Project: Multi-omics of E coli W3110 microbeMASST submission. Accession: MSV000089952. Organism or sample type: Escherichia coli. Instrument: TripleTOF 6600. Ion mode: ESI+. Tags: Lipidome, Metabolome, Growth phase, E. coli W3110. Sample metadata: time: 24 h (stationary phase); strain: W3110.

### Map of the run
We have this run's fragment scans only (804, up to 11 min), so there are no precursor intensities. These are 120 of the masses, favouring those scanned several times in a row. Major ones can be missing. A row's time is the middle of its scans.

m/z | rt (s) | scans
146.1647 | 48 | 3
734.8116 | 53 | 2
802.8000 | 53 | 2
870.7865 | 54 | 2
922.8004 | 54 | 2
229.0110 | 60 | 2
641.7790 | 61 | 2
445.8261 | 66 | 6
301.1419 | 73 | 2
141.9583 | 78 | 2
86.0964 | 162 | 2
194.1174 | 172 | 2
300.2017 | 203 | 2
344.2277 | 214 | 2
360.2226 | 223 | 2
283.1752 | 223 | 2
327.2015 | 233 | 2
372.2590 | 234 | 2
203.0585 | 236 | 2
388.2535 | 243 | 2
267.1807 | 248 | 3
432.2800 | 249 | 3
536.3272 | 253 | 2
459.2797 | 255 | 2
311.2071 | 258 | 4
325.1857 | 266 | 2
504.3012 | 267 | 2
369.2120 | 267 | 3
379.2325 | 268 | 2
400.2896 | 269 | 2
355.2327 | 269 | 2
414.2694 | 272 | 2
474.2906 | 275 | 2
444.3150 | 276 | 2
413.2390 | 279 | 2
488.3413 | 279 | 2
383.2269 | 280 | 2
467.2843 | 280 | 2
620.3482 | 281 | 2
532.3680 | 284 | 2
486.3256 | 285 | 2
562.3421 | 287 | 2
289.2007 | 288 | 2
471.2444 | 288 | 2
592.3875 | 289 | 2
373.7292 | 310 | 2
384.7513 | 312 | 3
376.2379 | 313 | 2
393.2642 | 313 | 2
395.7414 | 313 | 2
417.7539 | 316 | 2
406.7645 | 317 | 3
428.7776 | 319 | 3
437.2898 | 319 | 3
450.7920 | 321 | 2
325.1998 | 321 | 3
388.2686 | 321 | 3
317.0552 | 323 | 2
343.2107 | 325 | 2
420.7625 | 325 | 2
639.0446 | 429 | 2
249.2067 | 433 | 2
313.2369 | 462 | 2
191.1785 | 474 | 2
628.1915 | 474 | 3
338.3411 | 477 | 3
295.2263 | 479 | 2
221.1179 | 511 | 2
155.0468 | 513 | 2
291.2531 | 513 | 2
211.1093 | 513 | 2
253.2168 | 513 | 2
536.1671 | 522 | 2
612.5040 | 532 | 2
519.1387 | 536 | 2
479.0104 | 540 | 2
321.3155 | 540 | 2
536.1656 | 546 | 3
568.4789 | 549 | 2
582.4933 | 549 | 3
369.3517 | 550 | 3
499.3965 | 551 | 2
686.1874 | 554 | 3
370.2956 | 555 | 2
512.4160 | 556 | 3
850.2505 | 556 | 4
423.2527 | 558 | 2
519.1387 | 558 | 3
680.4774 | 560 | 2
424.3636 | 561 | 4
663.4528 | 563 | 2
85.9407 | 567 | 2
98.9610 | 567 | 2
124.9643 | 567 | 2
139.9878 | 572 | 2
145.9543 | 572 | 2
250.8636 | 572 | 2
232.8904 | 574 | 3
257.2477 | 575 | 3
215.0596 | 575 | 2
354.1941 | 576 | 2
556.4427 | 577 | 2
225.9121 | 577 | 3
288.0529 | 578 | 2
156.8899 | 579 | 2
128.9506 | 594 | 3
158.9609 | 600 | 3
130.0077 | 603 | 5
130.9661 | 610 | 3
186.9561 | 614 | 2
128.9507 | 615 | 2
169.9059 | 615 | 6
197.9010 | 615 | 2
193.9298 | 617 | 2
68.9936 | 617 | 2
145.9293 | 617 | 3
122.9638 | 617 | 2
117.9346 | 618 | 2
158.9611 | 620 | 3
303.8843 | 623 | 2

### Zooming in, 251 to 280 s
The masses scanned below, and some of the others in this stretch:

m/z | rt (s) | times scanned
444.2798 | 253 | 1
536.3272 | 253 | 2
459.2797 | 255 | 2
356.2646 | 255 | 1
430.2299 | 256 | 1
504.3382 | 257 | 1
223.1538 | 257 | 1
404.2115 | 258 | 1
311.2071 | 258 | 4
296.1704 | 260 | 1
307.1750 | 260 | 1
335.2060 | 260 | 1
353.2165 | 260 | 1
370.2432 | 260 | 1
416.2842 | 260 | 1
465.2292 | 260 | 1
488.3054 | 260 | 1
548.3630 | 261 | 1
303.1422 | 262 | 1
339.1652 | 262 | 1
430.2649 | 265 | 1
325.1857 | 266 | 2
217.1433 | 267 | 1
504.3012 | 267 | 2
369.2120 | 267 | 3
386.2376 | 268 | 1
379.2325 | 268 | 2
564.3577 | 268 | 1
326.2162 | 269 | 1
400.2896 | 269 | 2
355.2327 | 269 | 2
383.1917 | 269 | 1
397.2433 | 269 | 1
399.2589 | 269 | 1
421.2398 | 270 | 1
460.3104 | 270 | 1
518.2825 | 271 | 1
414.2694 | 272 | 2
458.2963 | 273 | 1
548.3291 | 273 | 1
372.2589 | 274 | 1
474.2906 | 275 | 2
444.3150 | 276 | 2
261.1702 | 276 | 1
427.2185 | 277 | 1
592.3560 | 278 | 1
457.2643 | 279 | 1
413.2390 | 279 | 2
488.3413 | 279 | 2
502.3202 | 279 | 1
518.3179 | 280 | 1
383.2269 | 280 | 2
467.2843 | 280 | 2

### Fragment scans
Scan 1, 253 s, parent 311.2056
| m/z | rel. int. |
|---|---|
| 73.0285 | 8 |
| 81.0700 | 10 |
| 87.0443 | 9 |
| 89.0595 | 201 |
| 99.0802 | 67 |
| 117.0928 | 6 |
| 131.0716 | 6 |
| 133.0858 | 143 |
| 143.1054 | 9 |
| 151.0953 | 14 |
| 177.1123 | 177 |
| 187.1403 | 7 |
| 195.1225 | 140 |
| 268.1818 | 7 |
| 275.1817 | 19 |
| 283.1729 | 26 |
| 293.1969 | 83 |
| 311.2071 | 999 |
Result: Ion C14H31O7+, likely [M+H]+ of C14H30O7; structure open. Likely class: Organooxygen compounds.
Chance of each structure for C14H30O7 [M+H]+:
- CCC(CO)(CO)COCCOCCOCCOCCO (0.49)
- other (0.51)
Annotated peaks:
- 311.2071: precursor
- 293.1969: C14H29O6+ (H2O lost)
- 283.1729: C12H27O7+ (C2H4 lost)
- 195.1225: C8H19O5+
- 177.1123: C8H17O4+
- 151.0953: C6H15O4+
- 143.1054: C8H15O2+
- 133.0858: C6H13O3+
- 99.0802: C6H11O+
- 89.0595: C4H9O2+
- 87.0443: C4H7O2+
- 81.0700: C6H9+

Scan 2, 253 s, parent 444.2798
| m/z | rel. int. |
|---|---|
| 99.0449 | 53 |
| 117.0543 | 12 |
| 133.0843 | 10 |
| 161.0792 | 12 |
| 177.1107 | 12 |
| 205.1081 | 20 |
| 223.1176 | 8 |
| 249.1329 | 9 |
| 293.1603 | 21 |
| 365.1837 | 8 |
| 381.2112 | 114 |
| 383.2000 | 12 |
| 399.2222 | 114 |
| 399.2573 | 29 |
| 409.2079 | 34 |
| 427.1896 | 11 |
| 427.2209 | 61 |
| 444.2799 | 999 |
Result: Mass differences fit CH3NO to 399.2573, C2H7N to 399.2222. Fragments with one fitting formula: 117.0543 C5H9O3+, 99.0449 C5H7O2+. No confident formula. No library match.

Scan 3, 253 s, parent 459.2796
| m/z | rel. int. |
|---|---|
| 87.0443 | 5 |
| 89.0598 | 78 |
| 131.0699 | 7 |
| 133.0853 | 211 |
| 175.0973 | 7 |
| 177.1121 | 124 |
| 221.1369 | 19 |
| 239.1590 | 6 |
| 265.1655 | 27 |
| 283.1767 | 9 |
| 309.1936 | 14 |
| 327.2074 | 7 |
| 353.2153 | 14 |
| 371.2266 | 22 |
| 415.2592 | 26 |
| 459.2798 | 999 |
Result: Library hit: decaethylene glycol; C20H42O11; [M+H]+; OCCOCCOCCOCCOCCOCCOCCOCCOCCOCCO.
Annotated peaks:
- 459.2798: precursor
- 371.2266: C16H35O9+ (C4H8O2 lost)
- 353.2153: C16H33O8+
- 283.1767: C12H27O7+
- 265.1655: C12H25O6+
- 221.1369: C10H21O5+
- 177.1121: C8H17O4+
- 175.0973: C8H15O4+
- 133.0853: C6H13O3+
- 131.0699: C6H11O3+
- 89.0598: C4H9O2+
- 87.0443: C4H7O2+

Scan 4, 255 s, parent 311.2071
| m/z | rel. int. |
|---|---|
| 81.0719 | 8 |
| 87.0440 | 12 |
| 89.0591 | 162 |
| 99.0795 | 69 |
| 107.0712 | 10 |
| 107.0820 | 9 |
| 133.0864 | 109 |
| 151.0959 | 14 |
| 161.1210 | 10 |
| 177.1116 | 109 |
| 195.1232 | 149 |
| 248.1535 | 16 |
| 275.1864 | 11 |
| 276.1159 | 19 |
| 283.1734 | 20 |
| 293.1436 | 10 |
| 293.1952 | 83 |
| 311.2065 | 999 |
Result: Ion C14H31O7+, likely [M+H]+ of C14H30O7; structure open.
Chance of each structure for C14H30O7 [M+H]+:
- CCC(CO)(CO)COCCOCCOCCOCCO (0.49)
- other (0.51)
Annotated peaks:
- 311.2065: precursor
- 293.1952: C14H29O6+ (H2O lost)
- 283.1734: C12H27O7+ (C2H4 lost)
- 275.1864: C14H27O5+ (2 H2O lost)
- 195.1232: C8H19O5+
- 177.1116: C8H17O4+
- 151.0959: C6H15O4+
- 133.0864: C6H13O3+
- 107.0712: C4H11O3+
- 99.0795: C6H11O+
- 89.0591: C4H9O2+
- 87.0440: C4H7O2+

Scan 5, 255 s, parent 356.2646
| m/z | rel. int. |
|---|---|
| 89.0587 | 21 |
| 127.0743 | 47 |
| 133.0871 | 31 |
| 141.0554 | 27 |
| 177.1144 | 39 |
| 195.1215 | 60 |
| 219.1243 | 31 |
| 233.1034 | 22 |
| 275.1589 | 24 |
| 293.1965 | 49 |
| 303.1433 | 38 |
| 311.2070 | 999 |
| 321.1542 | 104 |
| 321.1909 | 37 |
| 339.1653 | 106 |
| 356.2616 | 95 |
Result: Ion formula probably C16H38NO7+. The call may need more than this one scan.
Annotated peaks:
- 356.2616: precursor
- 311.2070: C14H31O7+ (C2H7N lost)
- 293.1965: C14H29O6+
- 195.1215: C8H19O5+
- 127.0743: C7H11O2+

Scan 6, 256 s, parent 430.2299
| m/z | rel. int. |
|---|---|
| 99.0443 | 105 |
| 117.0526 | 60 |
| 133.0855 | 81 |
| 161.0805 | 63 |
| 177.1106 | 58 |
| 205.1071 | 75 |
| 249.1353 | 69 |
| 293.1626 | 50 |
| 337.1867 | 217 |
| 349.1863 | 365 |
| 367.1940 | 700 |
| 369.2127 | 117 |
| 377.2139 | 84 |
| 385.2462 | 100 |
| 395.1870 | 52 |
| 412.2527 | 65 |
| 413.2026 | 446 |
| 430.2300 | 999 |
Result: Mass differences fit NH3 to 413.2026. No confident formula. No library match.

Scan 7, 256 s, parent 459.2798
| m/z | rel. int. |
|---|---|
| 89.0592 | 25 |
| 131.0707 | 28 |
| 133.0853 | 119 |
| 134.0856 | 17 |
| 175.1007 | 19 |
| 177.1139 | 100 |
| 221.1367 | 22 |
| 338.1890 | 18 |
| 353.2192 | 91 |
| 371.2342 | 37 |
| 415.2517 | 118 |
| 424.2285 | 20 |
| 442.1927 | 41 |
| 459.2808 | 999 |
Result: decaethylene glycol, OCCOCCOCCOCCOCCOCCOCCOCCOCCOCCO; C20H42O11, [M+H]+. No standard was run.
Chance of each structure for C20H42O11 [M+H]+:
- decaethylene glycol, OCCOCCOCCOCCOCCOCCOCCOCCOCCOCCO (0.90)
- other (0.10)
Annotated peaks:
- 459.2808: precursor
- 415.2517: C18H39O10+ (C2H4O lost)
- 353.2192: C16H33O8+
- 221.1367: C10H21O5+
- 133.0853: C6H13O3+
- 131.0707: C6H11O3+
- 89.0592: C4H9O2+

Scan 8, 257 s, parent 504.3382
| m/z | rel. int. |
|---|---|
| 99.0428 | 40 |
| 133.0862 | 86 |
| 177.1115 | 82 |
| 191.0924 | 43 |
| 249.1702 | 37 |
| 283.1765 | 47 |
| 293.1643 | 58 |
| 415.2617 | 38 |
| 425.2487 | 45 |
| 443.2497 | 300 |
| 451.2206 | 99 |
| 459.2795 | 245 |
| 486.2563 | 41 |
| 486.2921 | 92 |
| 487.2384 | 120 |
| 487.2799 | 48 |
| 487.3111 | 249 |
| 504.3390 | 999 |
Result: Ion formula probably C22H50NO11+. The call may need more than this one scan.

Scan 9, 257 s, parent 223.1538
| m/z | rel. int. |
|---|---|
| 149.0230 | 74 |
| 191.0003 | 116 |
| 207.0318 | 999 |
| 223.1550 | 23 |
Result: Reads as siloxane background ion.

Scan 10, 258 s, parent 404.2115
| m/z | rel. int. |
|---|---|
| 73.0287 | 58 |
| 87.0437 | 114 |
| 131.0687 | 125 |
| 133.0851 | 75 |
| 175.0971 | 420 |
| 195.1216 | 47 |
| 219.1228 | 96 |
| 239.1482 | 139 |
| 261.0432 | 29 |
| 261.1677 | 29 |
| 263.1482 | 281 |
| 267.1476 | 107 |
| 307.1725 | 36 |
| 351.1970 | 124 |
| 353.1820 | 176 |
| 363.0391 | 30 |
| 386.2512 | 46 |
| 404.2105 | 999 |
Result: Fragments with one fitting formula: 87.0437 C4H7O2+, 73.0287 C3H5O2+. No confident formula. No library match.

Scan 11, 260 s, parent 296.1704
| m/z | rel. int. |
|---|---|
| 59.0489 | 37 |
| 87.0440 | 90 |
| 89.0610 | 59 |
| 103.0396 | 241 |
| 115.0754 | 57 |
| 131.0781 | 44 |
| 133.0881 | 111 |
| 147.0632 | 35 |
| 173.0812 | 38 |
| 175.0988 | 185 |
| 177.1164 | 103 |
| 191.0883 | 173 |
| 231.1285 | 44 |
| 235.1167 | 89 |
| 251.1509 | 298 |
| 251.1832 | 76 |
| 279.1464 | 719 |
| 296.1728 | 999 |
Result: Fragments with one fitting formula: 103.0396 C4H7O3+, 87.0440 C4H7O2+, 59.0489 C3H7O+. No confident formula. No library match.

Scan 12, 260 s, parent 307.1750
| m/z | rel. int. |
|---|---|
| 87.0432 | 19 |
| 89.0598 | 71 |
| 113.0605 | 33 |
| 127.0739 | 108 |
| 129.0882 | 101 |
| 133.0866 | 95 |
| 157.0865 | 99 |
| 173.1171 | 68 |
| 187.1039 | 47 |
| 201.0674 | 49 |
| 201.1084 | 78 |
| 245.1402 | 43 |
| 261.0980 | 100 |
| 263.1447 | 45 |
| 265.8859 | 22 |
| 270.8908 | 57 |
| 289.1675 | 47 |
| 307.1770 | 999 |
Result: Ion formula probably C14H27O7+.

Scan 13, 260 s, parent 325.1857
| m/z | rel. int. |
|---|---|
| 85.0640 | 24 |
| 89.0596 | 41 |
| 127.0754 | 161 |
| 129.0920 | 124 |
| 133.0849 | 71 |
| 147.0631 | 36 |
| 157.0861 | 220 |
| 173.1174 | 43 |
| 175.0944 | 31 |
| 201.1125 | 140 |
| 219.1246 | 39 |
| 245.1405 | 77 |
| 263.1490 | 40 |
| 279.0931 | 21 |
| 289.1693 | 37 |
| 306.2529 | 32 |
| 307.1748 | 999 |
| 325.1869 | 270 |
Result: Mass differences fit H2O to 307.1748. Formula candidates: C14H29O8+ 0.82; C15H25N4O4+ 0.15. If right, neutral C14H28O8, [M+H]+. Under C14H29O8+: assigned product ions: 307.1748 C14H27O7+, 263.1490 C12H23O6+, 173.1174 C9H17O3+, 157.0861 C8H13O3+, 133.0849 C6H13O3+, 129.0920 C7H13O2+, 127.0754 C7H11O2+, 89.0596 C4H9O2+. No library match.

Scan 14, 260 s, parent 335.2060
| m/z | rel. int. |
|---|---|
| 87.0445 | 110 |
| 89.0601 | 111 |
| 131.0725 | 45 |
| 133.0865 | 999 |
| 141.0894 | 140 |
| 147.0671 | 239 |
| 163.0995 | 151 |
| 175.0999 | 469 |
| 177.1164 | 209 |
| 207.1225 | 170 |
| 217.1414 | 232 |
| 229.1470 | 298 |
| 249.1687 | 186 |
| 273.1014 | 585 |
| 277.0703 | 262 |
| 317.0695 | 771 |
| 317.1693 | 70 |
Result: Fragments with one fitting formula: 133.0865 C6H13O3+, 89.0601 C4H9O2+, 87.0445 C4H7O2+. No confident formula. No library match.

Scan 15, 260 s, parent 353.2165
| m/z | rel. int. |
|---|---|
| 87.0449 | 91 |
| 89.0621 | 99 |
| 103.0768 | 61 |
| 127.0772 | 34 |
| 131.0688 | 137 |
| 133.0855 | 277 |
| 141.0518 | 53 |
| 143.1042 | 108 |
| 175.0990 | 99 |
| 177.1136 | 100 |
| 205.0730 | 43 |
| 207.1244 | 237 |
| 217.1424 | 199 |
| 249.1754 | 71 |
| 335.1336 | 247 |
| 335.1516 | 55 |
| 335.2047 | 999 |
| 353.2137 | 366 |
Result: Ion formula probably C16H33O8+.
Chance of each structure for C16H32O8 [M+H]+:
- 1,4,7,10,13,16,19,22-octaoxacyclotetracosane, C1COCCOCCOCCOCCOCCOCCOCCO1 (0.44)
- other (0.56)
Annotated peaks:
- 353.2137: precursor
- 335.2047: C16H31O7+ (H2O lost)
- 217.1424: C11H21O4+
- 133.0855: C6H13O3+
- 87.0449: C4H7O2+

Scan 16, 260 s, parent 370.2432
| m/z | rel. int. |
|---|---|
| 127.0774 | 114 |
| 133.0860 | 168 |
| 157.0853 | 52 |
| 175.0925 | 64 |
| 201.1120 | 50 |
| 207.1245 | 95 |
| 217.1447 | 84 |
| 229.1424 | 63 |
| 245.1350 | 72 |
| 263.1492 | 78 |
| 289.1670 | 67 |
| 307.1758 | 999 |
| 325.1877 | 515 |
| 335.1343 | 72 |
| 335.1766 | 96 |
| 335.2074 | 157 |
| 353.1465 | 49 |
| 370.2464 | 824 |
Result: Mass differences fit H2O + NH3 to 335.2074. Formula candidates: C16H36NO8+ 0.41. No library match.

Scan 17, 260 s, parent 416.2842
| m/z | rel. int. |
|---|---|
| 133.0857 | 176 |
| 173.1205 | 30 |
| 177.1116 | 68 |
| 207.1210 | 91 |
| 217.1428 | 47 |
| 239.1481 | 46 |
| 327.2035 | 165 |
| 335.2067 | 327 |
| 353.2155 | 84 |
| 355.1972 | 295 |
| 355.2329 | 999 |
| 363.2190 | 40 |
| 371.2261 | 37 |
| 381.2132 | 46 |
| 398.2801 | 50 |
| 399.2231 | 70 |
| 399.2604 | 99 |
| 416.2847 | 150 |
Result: No confident formula. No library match.

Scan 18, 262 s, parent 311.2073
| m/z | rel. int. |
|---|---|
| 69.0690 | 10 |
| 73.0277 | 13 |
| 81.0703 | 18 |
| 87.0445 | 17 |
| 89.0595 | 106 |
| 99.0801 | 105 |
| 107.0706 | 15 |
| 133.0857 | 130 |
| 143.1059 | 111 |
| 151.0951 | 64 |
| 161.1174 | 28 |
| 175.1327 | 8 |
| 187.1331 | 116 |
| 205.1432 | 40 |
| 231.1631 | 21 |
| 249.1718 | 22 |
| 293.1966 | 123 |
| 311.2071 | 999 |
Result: Ion C14H31O7+, likely [M+H]+ of C14H30O7; structure open.
Annotated peaks:
- 311.2071: precursor
- 293.1966: C14H29O6+ (H2O lost)
- 205.1432: C10H21O4+
- 175.1327: C9H19O3+
- 161.1174: C8H17O3+
- 143.1059: C8H15O2+
- 133.0857: C6H13O3+
- 107.0706: C4H11O3+
- 99.0801: C6H11O+
- 89.0595: C4H9O2+
- 87.0445: C4H7O2+
- 81.0703: C6H9+
- 73.0277: C3H5O2+
- 69.0690: C5H9+

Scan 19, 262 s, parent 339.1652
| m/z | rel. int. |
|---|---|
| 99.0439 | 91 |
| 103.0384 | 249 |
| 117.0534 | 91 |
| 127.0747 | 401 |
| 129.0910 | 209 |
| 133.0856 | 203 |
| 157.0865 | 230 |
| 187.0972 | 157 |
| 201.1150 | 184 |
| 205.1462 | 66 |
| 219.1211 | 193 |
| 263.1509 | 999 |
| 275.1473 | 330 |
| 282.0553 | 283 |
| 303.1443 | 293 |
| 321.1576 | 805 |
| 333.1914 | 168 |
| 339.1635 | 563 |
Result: Mass differences fit 2 H2O to 303.1443, CH2O2 + H2O to 275.1473. Fragments with one fitting formula: 157.0865 C8H13O3+, 117.0534 C5H9O3+, 103.0384 C4H7O3+. Formula candidates: C15H23N4O5+ 0.23. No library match.

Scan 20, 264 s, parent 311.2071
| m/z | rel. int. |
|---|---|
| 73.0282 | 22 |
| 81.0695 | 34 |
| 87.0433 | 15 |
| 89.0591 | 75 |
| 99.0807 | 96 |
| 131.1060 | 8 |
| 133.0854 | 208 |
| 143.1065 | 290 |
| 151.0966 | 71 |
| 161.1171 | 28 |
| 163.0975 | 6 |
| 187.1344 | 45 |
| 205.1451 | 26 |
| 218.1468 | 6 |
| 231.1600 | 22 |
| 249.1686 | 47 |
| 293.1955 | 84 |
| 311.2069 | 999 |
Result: Ion C14H31O7+, likely [M+H]+ of C14H30O7; structure open.
Annotated peaks:
- 311.2069: precursor
- 293.1955: C14H29O6+ (H2O lost)
- 249.1686: C12H25O5+ (C2H6O2 lost)
- 231.1600: C12H23O4+
- 161.1171: C8H17O3+
- 151.0966: C6H15O4+
- 143.1065: C8H15O2+
- 133.0854: C6H13O3+
- 99.0807: C6H11O+
- 89.0591: C4H9O2+
- 87.0433: C4H7O2+
- 81.0695: C6H9+
- 73.0282: C3H5O2+

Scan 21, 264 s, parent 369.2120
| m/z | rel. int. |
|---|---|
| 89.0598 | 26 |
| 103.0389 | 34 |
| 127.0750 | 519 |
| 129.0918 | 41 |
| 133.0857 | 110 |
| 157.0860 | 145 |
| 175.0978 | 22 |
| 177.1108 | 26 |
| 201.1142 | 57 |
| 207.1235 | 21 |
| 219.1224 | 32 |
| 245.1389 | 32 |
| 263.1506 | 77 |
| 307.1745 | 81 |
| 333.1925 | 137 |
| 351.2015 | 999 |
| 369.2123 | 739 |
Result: Ion formula probably C16H33O9+. This ion alone may not settle the call.
Annotated peaks:
- 369.2123: precursor
- 351.2015: C16H31O8+ (H2O lost)
- 333.1925: C16H29O7+ (2 H2O lost)
- 307.1745: C14H27O7+ (C2H6O2 lost)
- 263.1506: C12H23O6+
- 157.0860: C8H13O3+
- 133.0857: C6H13O3+
- 129.0918: C7H13O2+
- 127.0750: C7H11O2+

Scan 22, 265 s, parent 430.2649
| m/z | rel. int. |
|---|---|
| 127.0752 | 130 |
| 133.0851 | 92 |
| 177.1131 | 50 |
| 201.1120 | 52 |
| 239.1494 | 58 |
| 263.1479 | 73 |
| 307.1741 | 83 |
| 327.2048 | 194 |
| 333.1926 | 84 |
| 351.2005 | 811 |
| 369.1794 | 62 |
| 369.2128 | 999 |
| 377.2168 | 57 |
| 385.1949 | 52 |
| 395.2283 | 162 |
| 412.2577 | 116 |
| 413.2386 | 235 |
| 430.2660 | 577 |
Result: Ion formula probably C18H40NO10+. The call may need more than this one scan.
Annotated peaks:
- 430.2660: precursor
- 413.2386: C18H37O10+ (NH3 lost)
- 395.2283: C18H35O9+ (H2O + NH3 lost)
- 377.2168: C18H33O8+ (2 H2O + NH3 lost)
- 369.2128: C16H33O9+ (C2H7NO lost)
- 351.2005: C16H31O8+
- 333.1926: C16H29O7+
- 327.2048: C17H29NO5+•
- 239.1494: C10H23O6+
- 201.1120: C10H17O4+
- 177.1131: C8H17O4+
- 133.0851: C6H13O3+
- 127.0752: C7H11O2+

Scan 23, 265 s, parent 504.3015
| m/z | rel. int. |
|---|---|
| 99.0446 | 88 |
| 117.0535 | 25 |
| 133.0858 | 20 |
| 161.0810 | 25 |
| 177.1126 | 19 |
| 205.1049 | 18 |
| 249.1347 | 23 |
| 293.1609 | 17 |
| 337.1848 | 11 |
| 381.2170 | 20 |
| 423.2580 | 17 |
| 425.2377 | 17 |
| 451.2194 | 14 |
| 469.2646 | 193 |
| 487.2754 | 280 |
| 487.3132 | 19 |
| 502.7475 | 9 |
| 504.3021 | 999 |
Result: Mass differences fit NH3 to 487.2754, H2O + NH3 to 469.2646. Fragments with one fitting formula: 117.0535 C5H9O3+, 99.0446 C5H7O2+. No confident formula. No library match.

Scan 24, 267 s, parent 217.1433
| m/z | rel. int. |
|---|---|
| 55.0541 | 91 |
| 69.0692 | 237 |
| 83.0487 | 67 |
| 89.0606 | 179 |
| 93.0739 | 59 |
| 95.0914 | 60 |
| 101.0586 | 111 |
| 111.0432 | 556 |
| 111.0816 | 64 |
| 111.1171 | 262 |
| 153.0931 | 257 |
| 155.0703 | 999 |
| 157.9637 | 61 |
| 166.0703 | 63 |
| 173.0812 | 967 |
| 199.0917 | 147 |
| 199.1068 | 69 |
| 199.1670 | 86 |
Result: Composition C11H21O4+; not identified further.
Annotated peaks:
- 173.0812: C8H13O4+ (C3H8 lost)
- 155.0703: C8H11O3+
- 111.1171: C8H15+
- 111.0432: C6H7O2+
- 101.0586: C5H9O2+
- 89.0606: C4H9O2+
- 83.0487: C5H7O+
- 69.0692: C5H9+
- 55.0541: C4H7+

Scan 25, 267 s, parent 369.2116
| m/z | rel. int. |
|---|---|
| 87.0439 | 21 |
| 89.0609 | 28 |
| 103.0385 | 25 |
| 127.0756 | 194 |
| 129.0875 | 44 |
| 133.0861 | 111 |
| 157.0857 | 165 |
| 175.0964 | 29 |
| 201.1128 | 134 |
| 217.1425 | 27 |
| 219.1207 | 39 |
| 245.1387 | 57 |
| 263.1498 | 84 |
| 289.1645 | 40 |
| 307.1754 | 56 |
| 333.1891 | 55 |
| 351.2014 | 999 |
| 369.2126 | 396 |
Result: Ion formula probably C16H33O9+. This ion alone may not settle the call.
Annotated peaks:
- 369.2126: precursor
- 351.2014: C16H31O8+ (H2O lost)
- 333.1891: C16H29O7+ (2 H2O lost)
- 307.1754: C14H27O7+ (C2H6O2 lost)
- 289.1645: C14H25O6+
- 263.1498: C12H23O6+
- 201.1128: C10H17O4+
- 157.0857: C8H13O3+
- 133.0861: C6H13O3+
- 127.0756: C7H11O2+

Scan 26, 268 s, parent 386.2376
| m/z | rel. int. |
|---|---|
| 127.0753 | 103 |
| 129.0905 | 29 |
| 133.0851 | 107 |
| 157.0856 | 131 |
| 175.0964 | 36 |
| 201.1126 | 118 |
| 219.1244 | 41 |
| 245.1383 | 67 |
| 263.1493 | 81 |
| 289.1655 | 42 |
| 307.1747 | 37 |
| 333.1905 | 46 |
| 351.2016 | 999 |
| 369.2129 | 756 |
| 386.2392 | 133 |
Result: Ion C16H36NO9+, likely [M+NH4]+ of C16H32O9; structure open.
Annotated peaks:
- 386.2392: precursor
- 369.2129: C16H33O9+ (NH3 lost)
- 351.2016: C16H31O8+ (H2O + NH3 lost)
- 333.1905: C16H29O7+ (2 H2O + NH3 lost)
- 289.1655: C14H25O6+
- 201.1126: C10H17O4+
- 157.0856: C8H13O3+
- 133.0851: C6H13O3+
- 127.0753: C7H11O2+

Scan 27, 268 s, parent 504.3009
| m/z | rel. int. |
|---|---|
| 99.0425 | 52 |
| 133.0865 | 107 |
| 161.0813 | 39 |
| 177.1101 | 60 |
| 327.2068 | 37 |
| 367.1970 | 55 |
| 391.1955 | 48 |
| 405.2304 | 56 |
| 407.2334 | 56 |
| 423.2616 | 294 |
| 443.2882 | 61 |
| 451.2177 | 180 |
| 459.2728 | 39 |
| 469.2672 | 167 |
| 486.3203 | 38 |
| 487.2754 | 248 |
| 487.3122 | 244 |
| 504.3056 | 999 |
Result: Mass differences fit NH3 to 487.2754. Fragments with one fitting formula: 133.0865 C6H13O3+. No confident formula. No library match.

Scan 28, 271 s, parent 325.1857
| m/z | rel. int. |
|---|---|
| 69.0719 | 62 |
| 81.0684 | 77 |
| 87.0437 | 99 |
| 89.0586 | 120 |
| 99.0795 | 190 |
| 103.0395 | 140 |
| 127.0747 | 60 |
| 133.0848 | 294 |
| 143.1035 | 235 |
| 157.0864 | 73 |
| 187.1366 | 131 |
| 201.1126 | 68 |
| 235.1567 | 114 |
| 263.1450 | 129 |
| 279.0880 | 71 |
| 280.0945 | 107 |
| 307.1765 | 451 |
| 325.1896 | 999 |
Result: Mass differences fit H2O to 307.1765. Fragments with one fitting formula: 157.0864 C8H13O3+, 103.0395 C4H7O3+, 89.0586 C4H9O2+, 87.0437 C4H7O2+. No confident formula. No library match.

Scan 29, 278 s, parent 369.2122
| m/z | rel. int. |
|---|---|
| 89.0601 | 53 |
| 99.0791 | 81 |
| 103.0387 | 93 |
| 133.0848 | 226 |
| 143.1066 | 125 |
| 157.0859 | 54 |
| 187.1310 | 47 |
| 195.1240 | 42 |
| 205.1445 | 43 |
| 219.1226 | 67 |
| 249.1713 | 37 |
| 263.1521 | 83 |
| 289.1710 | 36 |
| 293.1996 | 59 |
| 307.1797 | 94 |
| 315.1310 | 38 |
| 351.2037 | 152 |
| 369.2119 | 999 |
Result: Appears at about the same time as scan 26, and the two masses fit one molecule, C16H32O9, as [M+NH4]+ there and [M+H]+ here. From this scan alone: Fragments with one fitting formula: 103.0387 C4H7O3+, 89.0601 C4H9O2+. Formula candidates: C17H29N4O5+ 0.31. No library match.

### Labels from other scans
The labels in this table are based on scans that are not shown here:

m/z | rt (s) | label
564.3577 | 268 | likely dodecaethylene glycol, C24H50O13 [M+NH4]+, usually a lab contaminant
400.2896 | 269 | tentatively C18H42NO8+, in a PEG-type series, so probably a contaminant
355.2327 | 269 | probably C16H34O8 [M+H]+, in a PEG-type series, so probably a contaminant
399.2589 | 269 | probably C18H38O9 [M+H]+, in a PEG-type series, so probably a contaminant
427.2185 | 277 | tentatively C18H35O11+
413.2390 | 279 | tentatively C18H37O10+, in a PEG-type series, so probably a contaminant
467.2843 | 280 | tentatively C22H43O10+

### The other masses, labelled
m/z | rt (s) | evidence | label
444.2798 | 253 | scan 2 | no label
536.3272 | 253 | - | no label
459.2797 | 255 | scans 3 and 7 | putatively decaethylene glycol, C20H42O11 [M+H]+, usually a lab contaminant
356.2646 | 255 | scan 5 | tentatively C16H38NO7+, in a PEG-type series, so probably a contaminant
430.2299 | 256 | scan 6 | no label
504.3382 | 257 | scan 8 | tentatively C22H50NO11+, in a PEG-type series, so probably a contaminant
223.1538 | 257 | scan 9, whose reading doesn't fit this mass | likely an ethoxylated polymer, one of a series 44.026 Da apart in neutral mass
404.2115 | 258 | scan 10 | no label
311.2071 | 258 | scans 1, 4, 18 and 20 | probably C14H30O7 [M+H]+, in a PEG-type series, so probably a contaminant
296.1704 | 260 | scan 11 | no label
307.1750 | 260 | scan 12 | tentatively C14H27O7+
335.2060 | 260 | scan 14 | no label
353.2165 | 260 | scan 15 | tentatively C16H33O8+
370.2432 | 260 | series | likely an ethoxylated polymer, one of a series 44.026 Da apart in neutral mass
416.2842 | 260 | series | likely an ethoxylated polymer, one of a series 44.026 Da apart in neutral mass
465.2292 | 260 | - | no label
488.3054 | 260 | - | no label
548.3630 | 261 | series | likely an ethoxylated polymer, one of a series 44.026 Da apart in neutral mass
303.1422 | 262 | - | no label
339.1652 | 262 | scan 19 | no label
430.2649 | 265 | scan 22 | tentatively C18H40NO10+, in a PEG-type series, so probably a contaminant
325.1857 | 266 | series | likely an ethoxylated polymer, one of a series 44.026 Da apart in neutral mass
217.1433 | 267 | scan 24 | C11H21O4+
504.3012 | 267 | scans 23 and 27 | no label
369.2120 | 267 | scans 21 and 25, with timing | probably [M+H]+ of the molecule that gives 386.2376 (C16H32O9), in a PEG-type series, so probably a contaminant
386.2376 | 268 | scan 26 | probably C16H32O9 [M+NH4]+, in a PEG-type series, so probably a contaminant
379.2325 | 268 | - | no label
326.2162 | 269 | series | likely an ethoxylated polymer, one of a series 44.026 Da apart in neutral mass
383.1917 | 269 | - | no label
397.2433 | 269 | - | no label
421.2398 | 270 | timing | probably [M+Na]+ of the molecule that gives 399.2589 (C18H38O9), in a PEG-type series, so probably a contaminant
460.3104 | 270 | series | likely an ethoxylated polymer, one of a series 44.026 Da apart in neutral mass
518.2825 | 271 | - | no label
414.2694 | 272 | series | likely an ethoxylated polymer, one of a series 44.026 Da apart in neutral mass
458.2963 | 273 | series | likely an ethoxylated polymer, one of a series 44.026 Da apart in neutral mass
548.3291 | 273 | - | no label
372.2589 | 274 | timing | probably [M+NH4]+ of the molecule that gives 355.2327 (C16H34O8), in a PEG-type series, so probably a contaminant
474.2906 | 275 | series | likely an ethoxylated polymer, one of a series 44.026 Da apart in neutral mass
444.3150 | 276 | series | likely an ethoxylated polymer, one of a series 44.026 Da apart in neutral mass
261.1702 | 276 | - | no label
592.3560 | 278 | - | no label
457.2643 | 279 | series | likely an ethoxylated polymer, one of a series 44.026 Da apart in neutral mass
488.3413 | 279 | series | likely an ethoxylated polymer, one of a series 44.026 Da apart in neutral mass
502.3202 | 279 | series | likely an ethoxylated polymer, one of a series 44.026 Da apart in neutral mass
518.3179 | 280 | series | likely an ethoxylated polymer, one of a series 44.026 Da apart in neutral mass
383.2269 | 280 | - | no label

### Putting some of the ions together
- At 268 s, 2 masses probably come from one molecule, C16H32O9, in a PEG-type series, so probably a contaminant: 386.2376 [M+NH4]+ and 369.2120 [M+H]+.
- At 269 s, 2 masses probably come from one molecule, C16H34O8, in a PEG-type series, so probably a contaminant: 355.2327 [M+H]+ and 372.2589 [M+NH4]+.
- At 269 s, 2 masses probably come from one molecule, C18H38O9, in a PEG-type series, so probably a contaminant: 399.2589 [M+H]+ and 421.2398 [M+Na]+.